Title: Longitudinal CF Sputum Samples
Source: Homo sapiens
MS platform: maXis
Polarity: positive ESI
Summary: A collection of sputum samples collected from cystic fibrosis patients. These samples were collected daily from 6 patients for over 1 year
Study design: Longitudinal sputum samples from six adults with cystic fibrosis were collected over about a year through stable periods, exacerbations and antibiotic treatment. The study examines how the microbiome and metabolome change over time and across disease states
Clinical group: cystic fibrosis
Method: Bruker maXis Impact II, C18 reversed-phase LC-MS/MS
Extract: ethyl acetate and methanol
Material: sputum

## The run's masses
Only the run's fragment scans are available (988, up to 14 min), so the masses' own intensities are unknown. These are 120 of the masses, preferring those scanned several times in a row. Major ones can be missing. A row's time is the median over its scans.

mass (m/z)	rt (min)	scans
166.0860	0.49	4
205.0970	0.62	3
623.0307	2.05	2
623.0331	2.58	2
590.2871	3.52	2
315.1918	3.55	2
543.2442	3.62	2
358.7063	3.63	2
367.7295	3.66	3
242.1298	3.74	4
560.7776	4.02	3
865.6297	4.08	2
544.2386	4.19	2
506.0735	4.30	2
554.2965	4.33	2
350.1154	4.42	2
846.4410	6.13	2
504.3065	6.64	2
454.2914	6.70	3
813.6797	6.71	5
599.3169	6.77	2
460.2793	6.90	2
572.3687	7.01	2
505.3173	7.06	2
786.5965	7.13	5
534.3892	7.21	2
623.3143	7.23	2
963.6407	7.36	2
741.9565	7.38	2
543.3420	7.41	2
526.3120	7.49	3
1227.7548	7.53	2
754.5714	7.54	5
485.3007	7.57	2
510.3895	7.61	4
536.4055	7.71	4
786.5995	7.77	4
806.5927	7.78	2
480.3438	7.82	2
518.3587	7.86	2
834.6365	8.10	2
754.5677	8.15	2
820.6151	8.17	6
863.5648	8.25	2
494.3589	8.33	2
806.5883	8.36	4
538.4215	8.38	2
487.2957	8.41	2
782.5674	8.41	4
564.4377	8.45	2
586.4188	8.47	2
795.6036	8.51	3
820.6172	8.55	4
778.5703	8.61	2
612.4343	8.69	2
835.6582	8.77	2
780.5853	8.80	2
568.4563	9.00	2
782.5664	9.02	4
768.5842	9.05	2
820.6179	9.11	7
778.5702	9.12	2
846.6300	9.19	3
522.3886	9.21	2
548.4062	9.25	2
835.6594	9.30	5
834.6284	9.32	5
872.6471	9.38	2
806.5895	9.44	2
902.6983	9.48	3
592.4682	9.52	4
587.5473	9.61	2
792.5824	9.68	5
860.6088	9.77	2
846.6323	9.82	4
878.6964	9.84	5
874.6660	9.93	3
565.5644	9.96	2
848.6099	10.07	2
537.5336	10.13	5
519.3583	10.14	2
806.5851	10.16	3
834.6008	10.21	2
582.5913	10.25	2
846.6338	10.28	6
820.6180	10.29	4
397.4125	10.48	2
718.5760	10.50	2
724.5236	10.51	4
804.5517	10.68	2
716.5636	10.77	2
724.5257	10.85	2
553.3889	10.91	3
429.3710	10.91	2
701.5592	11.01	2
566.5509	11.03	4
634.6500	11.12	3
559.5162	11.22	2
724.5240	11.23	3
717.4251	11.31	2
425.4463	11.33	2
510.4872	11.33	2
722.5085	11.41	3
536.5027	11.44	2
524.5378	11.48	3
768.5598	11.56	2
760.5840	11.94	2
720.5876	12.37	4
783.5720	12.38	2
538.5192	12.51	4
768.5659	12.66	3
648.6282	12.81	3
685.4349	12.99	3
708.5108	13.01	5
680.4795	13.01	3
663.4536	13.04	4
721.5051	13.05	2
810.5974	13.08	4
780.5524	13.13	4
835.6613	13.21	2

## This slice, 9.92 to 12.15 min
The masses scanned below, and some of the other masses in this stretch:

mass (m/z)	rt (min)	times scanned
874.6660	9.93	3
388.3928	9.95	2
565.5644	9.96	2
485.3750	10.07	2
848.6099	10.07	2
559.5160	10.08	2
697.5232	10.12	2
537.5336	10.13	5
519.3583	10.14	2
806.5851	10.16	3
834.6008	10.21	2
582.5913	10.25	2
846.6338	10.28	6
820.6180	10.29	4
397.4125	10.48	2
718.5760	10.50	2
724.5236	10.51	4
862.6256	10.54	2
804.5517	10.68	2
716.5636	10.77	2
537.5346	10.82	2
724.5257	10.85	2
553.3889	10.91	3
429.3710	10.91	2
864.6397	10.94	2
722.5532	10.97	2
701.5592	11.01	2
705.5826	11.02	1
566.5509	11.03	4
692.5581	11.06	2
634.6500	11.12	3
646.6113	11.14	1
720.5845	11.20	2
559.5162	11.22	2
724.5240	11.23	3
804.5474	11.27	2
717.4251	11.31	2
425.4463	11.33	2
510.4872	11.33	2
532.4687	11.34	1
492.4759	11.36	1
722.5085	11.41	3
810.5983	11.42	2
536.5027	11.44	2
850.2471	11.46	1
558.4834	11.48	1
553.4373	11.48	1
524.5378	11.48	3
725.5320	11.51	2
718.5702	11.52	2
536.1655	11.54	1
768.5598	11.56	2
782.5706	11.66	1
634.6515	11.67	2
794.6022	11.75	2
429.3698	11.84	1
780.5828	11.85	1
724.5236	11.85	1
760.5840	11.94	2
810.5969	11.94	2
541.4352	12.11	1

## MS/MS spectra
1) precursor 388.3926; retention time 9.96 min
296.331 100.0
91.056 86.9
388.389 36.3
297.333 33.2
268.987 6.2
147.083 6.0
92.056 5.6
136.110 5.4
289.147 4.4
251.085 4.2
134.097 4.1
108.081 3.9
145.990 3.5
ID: N-Benzyldimethylstearyl ammonium, CCCCCCCCCCCCCCCCCC[N+](C)(C)Cc1ccccc1 or a close isomer (C27H50N, [M]+). Confidence 0.95. Class: Benzene and substituted derivatives.
Peaks:
296.331 C20H42N+
134.097 C9H12N+
91.056 C7H7+

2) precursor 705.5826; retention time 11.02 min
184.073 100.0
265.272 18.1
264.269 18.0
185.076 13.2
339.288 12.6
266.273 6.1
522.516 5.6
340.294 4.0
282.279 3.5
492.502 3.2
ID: [M+H]+ of SM 34:0;O2, C39H81N2O6P. Confidence 0.94.
Peaks:
264.269 C18H34N+

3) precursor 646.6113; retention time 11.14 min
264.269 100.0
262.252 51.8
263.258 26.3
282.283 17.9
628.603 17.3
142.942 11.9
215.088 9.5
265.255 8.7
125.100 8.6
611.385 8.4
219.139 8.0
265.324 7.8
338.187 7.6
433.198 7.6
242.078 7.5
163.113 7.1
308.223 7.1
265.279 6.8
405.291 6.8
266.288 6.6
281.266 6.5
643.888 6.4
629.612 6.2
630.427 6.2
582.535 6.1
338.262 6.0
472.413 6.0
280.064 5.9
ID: Likely formula C42H79NO3 ([M+H]+, ion C42H80NO3+). Confidence 0.90. Class: Sphingolipids.
Peaks:
628.603 C42H78NO2+
308.223 C18H30NO3+
264.269 C18H34N+
262.252 C18H32N+
219.139 C14H19O2+

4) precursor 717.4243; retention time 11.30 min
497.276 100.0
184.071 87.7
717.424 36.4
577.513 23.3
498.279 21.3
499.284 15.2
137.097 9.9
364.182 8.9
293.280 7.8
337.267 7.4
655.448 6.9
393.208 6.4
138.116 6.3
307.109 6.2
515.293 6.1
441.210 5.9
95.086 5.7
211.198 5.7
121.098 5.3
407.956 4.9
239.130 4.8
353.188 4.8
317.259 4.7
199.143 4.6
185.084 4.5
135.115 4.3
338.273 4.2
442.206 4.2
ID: Low-mass fragments fit 137.097 C9H13O+, 95.086 C7H11+. No confident formula. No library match.

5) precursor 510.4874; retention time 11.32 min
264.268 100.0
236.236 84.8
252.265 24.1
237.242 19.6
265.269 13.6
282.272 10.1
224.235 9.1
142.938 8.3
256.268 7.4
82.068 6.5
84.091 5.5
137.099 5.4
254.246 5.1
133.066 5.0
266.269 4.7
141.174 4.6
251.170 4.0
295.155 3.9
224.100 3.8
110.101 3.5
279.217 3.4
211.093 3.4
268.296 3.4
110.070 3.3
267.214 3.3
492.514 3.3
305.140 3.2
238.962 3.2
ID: A weak lead: Cer 32:1;O2, C32H63NO3, [M+H]+. A better scan would help confirm this. Confidence 0.65.
Peaks:
264.268 C18H34N+
236.236 C16H30N+
133.066 C9H9O+

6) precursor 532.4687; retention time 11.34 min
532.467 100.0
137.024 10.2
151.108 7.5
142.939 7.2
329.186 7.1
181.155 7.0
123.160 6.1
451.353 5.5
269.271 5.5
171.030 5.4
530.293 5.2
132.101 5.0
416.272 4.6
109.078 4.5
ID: Elutes with scan 5, and together they fit one molecule, C32H63NO3, as [M+H]+ there and [M+Na]+ here. The ion is then C32H63NNaO3+.

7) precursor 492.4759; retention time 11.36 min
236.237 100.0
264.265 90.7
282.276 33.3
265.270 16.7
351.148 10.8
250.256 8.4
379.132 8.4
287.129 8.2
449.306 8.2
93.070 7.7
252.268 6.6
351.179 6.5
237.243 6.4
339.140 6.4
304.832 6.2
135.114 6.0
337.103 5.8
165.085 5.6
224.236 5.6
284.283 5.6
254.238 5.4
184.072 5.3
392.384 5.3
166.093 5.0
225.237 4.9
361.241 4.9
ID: Appears at about the same time as scan 5, and together they fit one molecule, C32H63NO3, as [M+H]+ there and [M+H-H2O]+ here. So this ion is probably C32H62NO2+.

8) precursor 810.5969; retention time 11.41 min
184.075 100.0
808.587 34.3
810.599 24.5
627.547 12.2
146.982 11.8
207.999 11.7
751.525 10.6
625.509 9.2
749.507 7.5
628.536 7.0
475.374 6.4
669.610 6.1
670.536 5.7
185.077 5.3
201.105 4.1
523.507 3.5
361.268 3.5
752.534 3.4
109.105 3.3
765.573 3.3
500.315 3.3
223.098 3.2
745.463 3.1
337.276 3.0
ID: Likely the lipid PC 38:4 (C46H84NO8P, [M+H]+). Confidence 0.75.
Peaks:
810.599 C46H85NO8P+ precursor
751.525 C43H76O8P+
670.536 C35H77NO8P+
627.547 C38H76O4P+

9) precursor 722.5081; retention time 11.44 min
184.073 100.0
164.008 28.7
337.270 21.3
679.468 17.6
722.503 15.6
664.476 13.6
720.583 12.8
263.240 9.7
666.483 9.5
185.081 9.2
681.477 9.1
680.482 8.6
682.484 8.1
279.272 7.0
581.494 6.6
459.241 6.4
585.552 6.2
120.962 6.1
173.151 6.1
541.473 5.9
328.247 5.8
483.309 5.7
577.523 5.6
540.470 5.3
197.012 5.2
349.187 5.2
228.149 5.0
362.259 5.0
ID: Ion formula probably C41H73NO7P+. Confidence 0.65. Class: Glycerophospholipids.
Peaks:
682.484 C38H69NO7P+
679.468 C39H68O7P+
666.483 C38H69NO6P+
664.476 C38H67NO6P+
581.494 C39H65O3+
541.473 C33H66O3P+
328.247 C18H34NO4+
185.081 C9H13O4+

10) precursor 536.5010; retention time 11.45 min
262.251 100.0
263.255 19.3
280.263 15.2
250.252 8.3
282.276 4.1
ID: Composition C34H66NO3+; not identified further. A better scan would help confirm this.

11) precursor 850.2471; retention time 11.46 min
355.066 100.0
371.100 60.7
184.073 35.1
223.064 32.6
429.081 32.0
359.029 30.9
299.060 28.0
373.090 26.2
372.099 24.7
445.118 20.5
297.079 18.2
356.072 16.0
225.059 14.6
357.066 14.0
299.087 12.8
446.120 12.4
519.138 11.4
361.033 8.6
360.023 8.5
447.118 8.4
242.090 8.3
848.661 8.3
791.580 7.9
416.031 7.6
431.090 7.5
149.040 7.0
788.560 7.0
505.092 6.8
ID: Likely siloxane background ion. A better scan would help confirm this. Confidence 0.93.

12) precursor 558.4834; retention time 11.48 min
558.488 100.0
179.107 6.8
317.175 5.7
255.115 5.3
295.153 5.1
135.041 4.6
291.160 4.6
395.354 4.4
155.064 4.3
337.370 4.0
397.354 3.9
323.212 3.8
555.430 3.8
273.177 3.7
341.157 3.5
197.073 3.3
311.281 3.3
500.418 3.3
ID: Ion formula probably C34H65NNaO3+. Another ion of the same compound would help confirm this.

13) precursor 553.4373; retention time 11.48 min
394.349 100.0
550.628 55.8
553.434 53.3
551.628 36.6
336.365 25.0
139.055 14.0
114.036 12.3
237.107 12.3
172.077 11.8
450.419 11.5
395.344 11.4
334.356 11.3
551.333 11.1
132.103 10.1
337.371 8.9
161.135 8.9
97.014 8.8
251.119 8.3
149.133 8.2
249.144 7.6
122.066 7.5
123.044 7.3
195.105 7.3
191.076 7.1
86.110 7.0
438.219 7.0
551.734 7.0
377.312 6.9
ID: Low-mass fragments fit 149.133 C11H17+, 132.103 C6H14NO2+. No confident formula. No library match.

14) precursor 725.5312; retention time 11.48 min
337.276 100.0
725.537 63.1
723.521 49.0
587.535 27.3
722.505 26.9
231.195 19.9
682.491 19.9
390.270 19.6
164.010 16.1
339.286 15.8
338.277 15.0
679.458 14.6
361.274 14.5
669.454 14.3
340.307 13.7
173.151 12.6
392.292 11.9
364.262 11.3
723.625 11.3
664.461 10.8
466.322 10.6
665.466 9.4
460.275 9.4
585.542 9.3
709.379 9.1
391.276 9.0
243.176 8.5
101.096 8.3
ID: Ion formula probably C41H75NO7P+. The selected precursor is its M+1 isotope peak. Confidence 0.51.

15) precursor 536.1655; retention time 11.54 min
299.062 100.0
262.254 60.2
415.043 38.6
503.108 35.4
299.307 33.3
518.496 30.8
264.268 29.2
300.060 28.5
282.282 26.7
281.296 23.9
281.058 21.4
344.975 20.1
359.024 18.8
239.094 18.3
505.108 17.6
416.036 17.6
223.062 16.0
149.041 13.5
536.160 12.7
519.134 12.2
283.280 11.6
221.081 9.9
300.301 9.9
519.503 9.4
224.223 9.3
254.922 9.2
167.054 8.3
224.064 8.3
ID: Likely siloxane background ion. A better scan would help confirm this. Confidence 0.93.

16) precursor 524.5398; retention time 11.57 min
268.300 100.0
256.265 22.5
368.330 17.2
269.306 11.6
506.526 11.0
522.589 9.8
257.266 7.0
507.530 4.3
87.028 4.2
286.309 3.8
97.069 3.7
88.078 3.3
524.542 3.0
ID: Composition C34H70NO2+; not identified further. A better scan would help confirm this. Confidence 0.96.
Peaks:
524.542 C34H70NO2+ precursor
268.300 C18H38N+
256.265 C16H34NO+

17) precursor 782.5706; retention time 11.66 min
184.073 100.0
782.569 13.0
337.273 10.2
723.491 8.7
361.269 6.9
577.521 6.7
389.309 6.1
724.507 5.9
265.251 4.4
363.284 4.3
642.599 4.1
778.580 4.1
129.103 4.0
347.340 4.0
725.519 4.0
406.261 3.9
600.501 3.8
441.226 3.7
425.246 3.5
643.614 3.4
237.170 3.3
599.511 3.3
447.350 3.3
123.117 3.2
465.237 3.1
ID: Likely the lipid PC 36:4 (C44H80NO8P, [M+H]+). Confidence 0.75.
Peaks:
782.569 C44H81NO8P+ precursor
577.521 C37H69O4+
337.273 C21H37O3+

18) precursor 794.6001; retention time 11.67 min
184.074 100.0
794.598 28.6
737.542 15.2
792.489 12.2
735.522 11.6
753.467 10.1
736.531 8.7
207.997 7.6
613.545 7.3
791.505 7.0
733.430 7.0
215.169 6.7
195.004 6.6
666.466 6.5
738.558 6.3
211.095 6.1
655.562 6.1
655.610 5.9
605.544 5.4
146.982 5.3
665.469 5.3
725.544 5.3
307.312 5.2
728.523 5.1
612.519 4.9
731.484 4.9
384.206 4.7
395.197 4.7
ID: Likely the lipid PC O-38:5 (C46H84NO7P, [M+H]+). A better scan would help confirm this. Confidence 0.82.
Peaks:
794.598 C46H85NO7P+ precursor
737.542 C42H76NO7P+•
736.531 C42H75NO7P+
395.197 C21H32O5P+
195.004 C5H8O6P+

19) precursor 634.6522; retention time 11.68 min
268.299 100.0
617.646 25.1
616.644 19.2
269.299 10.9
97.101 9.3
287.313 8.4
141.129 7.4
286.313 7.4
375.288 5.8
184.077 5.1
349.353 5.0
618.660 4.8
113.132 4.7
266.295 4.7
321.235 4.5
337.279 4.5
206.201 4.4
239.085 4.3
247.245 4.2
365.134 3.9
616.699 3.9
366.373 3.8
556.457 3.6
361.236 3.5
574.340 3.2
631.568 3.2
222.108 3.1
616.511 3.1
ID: Likely formula C42H83NO2 ([M+H]+, ion C42H84NO2+). Confidence 0.93.
Ranked candidates for C42H83NO2 [M+H]+:
11% N-[(2S,3R)-3-hydroxyoctadecan-2-yl]tetracos-15-enamide, CCCCCCCCC=CCCCCCCCCCCCCCC(=O)NC(C)C(O)CCCCCCCCCCCCCCC
6% CCCCCCCCC=CCCCCCCCCCCCCCC(=O)NCCCCCCCCCCCCCCCCCCO (in silico)
83% other
Peaks:
616.644 C42H82NO+
286.313 C18H40NO+
268.299 C18H38N+
113.132 C8H17+
97.101 C7H13+

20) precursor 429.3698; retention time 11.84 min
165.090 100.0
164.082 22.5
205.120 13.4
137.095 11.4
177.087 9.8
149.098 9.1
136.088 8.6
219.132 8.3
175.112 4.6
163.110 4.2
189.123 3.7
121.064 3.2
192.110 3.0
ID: Composition C29H49O2+; not identified further. A better scan would help confirm this. Confidence 0.97.
Peaks:
175.112 C12H15O+
165.090 C10H13O2+
137.095 C9H13O+

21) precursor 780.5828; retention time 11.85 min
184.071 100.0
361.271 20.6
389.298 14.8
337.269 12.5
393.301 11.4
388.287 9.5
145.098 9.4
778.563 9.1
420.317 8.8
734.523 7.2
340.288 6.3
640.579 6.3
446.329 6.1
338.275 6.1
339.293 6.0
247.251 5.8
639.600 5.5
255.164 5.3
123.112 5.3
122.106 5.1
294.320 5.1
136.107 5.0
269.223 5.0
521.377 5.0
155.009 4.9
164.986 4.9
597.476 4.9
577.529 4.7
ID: Ion formula probably C45H83NO7P+. A better scan would help confirm this.

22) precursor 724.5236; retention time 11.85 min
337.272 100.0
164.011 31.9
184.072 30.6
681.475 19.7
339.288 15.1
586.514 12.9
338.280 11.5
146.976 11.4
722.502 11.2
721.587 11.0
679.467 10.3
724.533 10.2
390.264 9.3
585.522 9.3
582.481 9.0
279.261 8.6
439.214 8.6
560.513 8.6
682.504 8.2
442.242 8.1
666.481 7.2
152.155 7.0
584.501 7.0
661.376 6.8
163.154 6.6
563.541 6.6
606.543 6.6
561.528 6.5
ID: Likely the lipid PE O-34:2 (C39H76NO7P, [M+Na]+). Another ion of the same compound would help confirm this. Confidence 0.82.
Peaks:
724.533 C39H76NNaO7P+ precursor
679.467 C37H69NaO7P+
666.481 C36H70NNaO6P+
585.522 C37H70NaO3+
561.528 C37H69O3+
337.272 C19H38NaO3+

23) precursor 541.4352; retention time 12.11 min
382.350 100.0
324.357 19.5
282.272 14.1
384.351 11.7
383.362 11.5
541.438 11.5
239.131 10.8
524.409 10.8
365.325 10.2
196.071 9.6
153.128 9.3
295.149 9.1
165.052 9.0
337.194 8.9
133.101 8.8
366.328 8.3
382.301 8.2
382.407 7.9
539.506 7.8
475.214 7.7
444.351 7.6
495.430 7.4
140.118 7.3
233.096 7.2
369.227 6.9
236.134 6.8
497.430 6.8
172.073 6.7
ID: Precursor loses NH3 to 524.409. Low-mass fragments fit 153.128 C10H17O+. No confident formula. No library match.

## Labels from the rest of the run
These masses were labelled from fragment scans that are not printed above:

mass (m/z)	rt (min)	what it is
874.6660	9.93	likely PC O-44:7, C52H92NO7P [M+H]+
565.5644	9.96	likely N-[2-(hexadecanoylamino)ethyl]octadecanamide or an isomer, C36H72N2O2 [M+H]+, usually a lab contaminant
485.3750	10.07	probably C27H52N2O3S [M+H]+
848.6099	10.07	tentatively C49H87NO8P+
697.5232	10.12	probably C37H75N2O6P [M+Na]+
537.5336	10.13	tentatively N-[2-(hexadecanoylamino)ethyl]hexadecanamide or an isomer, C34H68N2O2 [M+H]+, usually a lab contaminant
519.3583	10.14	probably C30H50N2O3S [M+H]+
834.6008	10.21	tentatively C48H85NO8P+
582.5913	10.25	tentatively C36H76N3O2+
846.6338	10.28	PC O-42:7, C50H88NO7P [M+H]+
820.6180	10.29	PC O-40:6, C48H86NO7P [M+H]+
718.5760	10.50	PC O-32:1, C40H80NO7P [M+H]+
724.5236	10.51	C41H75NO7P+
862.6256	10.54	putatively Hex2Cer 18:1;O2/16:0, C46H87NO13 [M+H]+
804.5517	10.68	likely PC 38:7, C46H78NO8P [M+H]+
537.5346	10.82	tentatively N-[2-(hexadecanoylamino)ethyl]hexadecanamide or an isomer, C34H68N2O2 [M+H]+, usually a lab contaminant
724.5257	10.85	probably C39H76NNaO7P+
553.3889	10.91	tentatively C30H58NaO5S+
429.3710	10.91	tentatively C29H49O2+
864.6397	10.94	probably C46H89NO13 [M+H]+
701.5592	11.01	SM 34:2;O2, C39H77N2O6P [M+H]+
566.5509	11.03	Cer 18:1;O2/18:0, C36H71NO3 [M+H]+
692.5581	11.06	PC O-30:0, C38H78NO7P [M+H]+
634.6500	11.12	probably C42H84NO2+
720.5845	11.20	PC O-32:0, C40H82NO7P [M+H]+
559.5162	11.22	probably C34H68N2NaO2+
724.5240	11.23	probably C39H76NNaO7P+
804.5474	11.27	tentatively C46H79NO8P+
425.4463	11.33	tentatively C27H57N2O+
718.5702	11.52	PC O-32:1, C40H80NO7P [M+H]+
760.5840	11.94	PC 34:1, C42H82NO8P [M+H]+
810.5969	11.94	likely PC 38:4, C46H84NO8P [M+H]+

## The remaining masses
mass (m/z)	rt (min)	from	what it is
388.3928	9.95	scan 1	N-Benzyldimethylstearyl ammonium or an isomer, C27H50N [M]+, usually a lab contaminant
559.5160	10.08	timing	probably [M+Na]+ of the molecule that gives 537.5336 (tentatively N-[2-(hexadecanoylamino)ethyl]hexadecanamide or an isomer), usually a lab contaminant
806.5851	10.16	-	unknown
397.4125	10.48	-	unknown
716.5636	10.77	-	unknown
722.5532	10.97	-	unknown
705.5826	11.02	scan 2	SM 34:0;O2, C39H81N2O6P [M+H]+
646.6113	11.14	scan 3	probably C42H79NO3 [M+H]+
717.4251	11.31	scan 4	unknown
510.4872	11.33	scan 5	tentatively Cer 32:1;O2, C32H63NO3 [M+H]+
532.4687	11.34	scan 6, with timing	probably [M+Na]+ of the molecule that gives 510.4872 (tentatively Cer 32:1;O2)
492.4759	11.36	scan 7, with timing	probably [M+H-H2O]+ of the molecule that gives 510.4872 (tentatively Cer 32:1;O2)
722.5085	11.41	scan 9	tentatively C41H73NO7P+
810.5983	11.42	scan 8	likely PC 38:4, C46H84NO8P [M+H]+
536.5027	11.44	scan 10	probably C34H66NO3+
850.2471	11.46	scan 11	probably a siloxane background ion
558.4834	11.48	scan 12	tentatively C34H65NNaO3+
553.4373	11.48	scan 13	unknown
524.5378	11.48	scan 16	probably C34H70NO2+
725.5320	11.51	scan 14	perhaps an isotope peak of C41H75NO7P+
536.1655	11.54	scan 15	probably a siloxane background ion
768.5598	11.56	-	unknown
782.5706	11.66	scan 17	likely PC 36:4, C44H80NO8P [M+H]+
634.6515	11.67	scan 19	probably C42H83NO2 [M+H]+
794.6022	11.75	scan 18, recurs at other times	likely PC O-38:5, C46H84NO7P [M+H]+ (perhaps background, or a peak's tail)
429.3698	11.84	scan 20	probably C29H49O2+
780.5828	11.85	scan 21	tentatively C45H83NO7P+
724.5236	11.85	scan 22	likely PE O-34:2, C39H76NO7P [M+Na]+
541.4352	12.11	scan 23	unknown

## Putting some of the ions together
- At 10.13 min, 2 masses probably come from one molecule, tentatively N-[2-(hexadecanoylamino)ethyl]hexadecanamide or an isomer (C34H68N2O2), usually a lab contaminant: 537.5336 [M+H]+ and 559.5160 [M+Na]+.
- At 11.33 min, 3 masses probably come from one molecule, tentatively Cer 32:1;O2 (C32H63NO3): 510.4872 [M+H]+, 532.4687 [M+Na]+ and 492.4759 [M+H-H2O]+.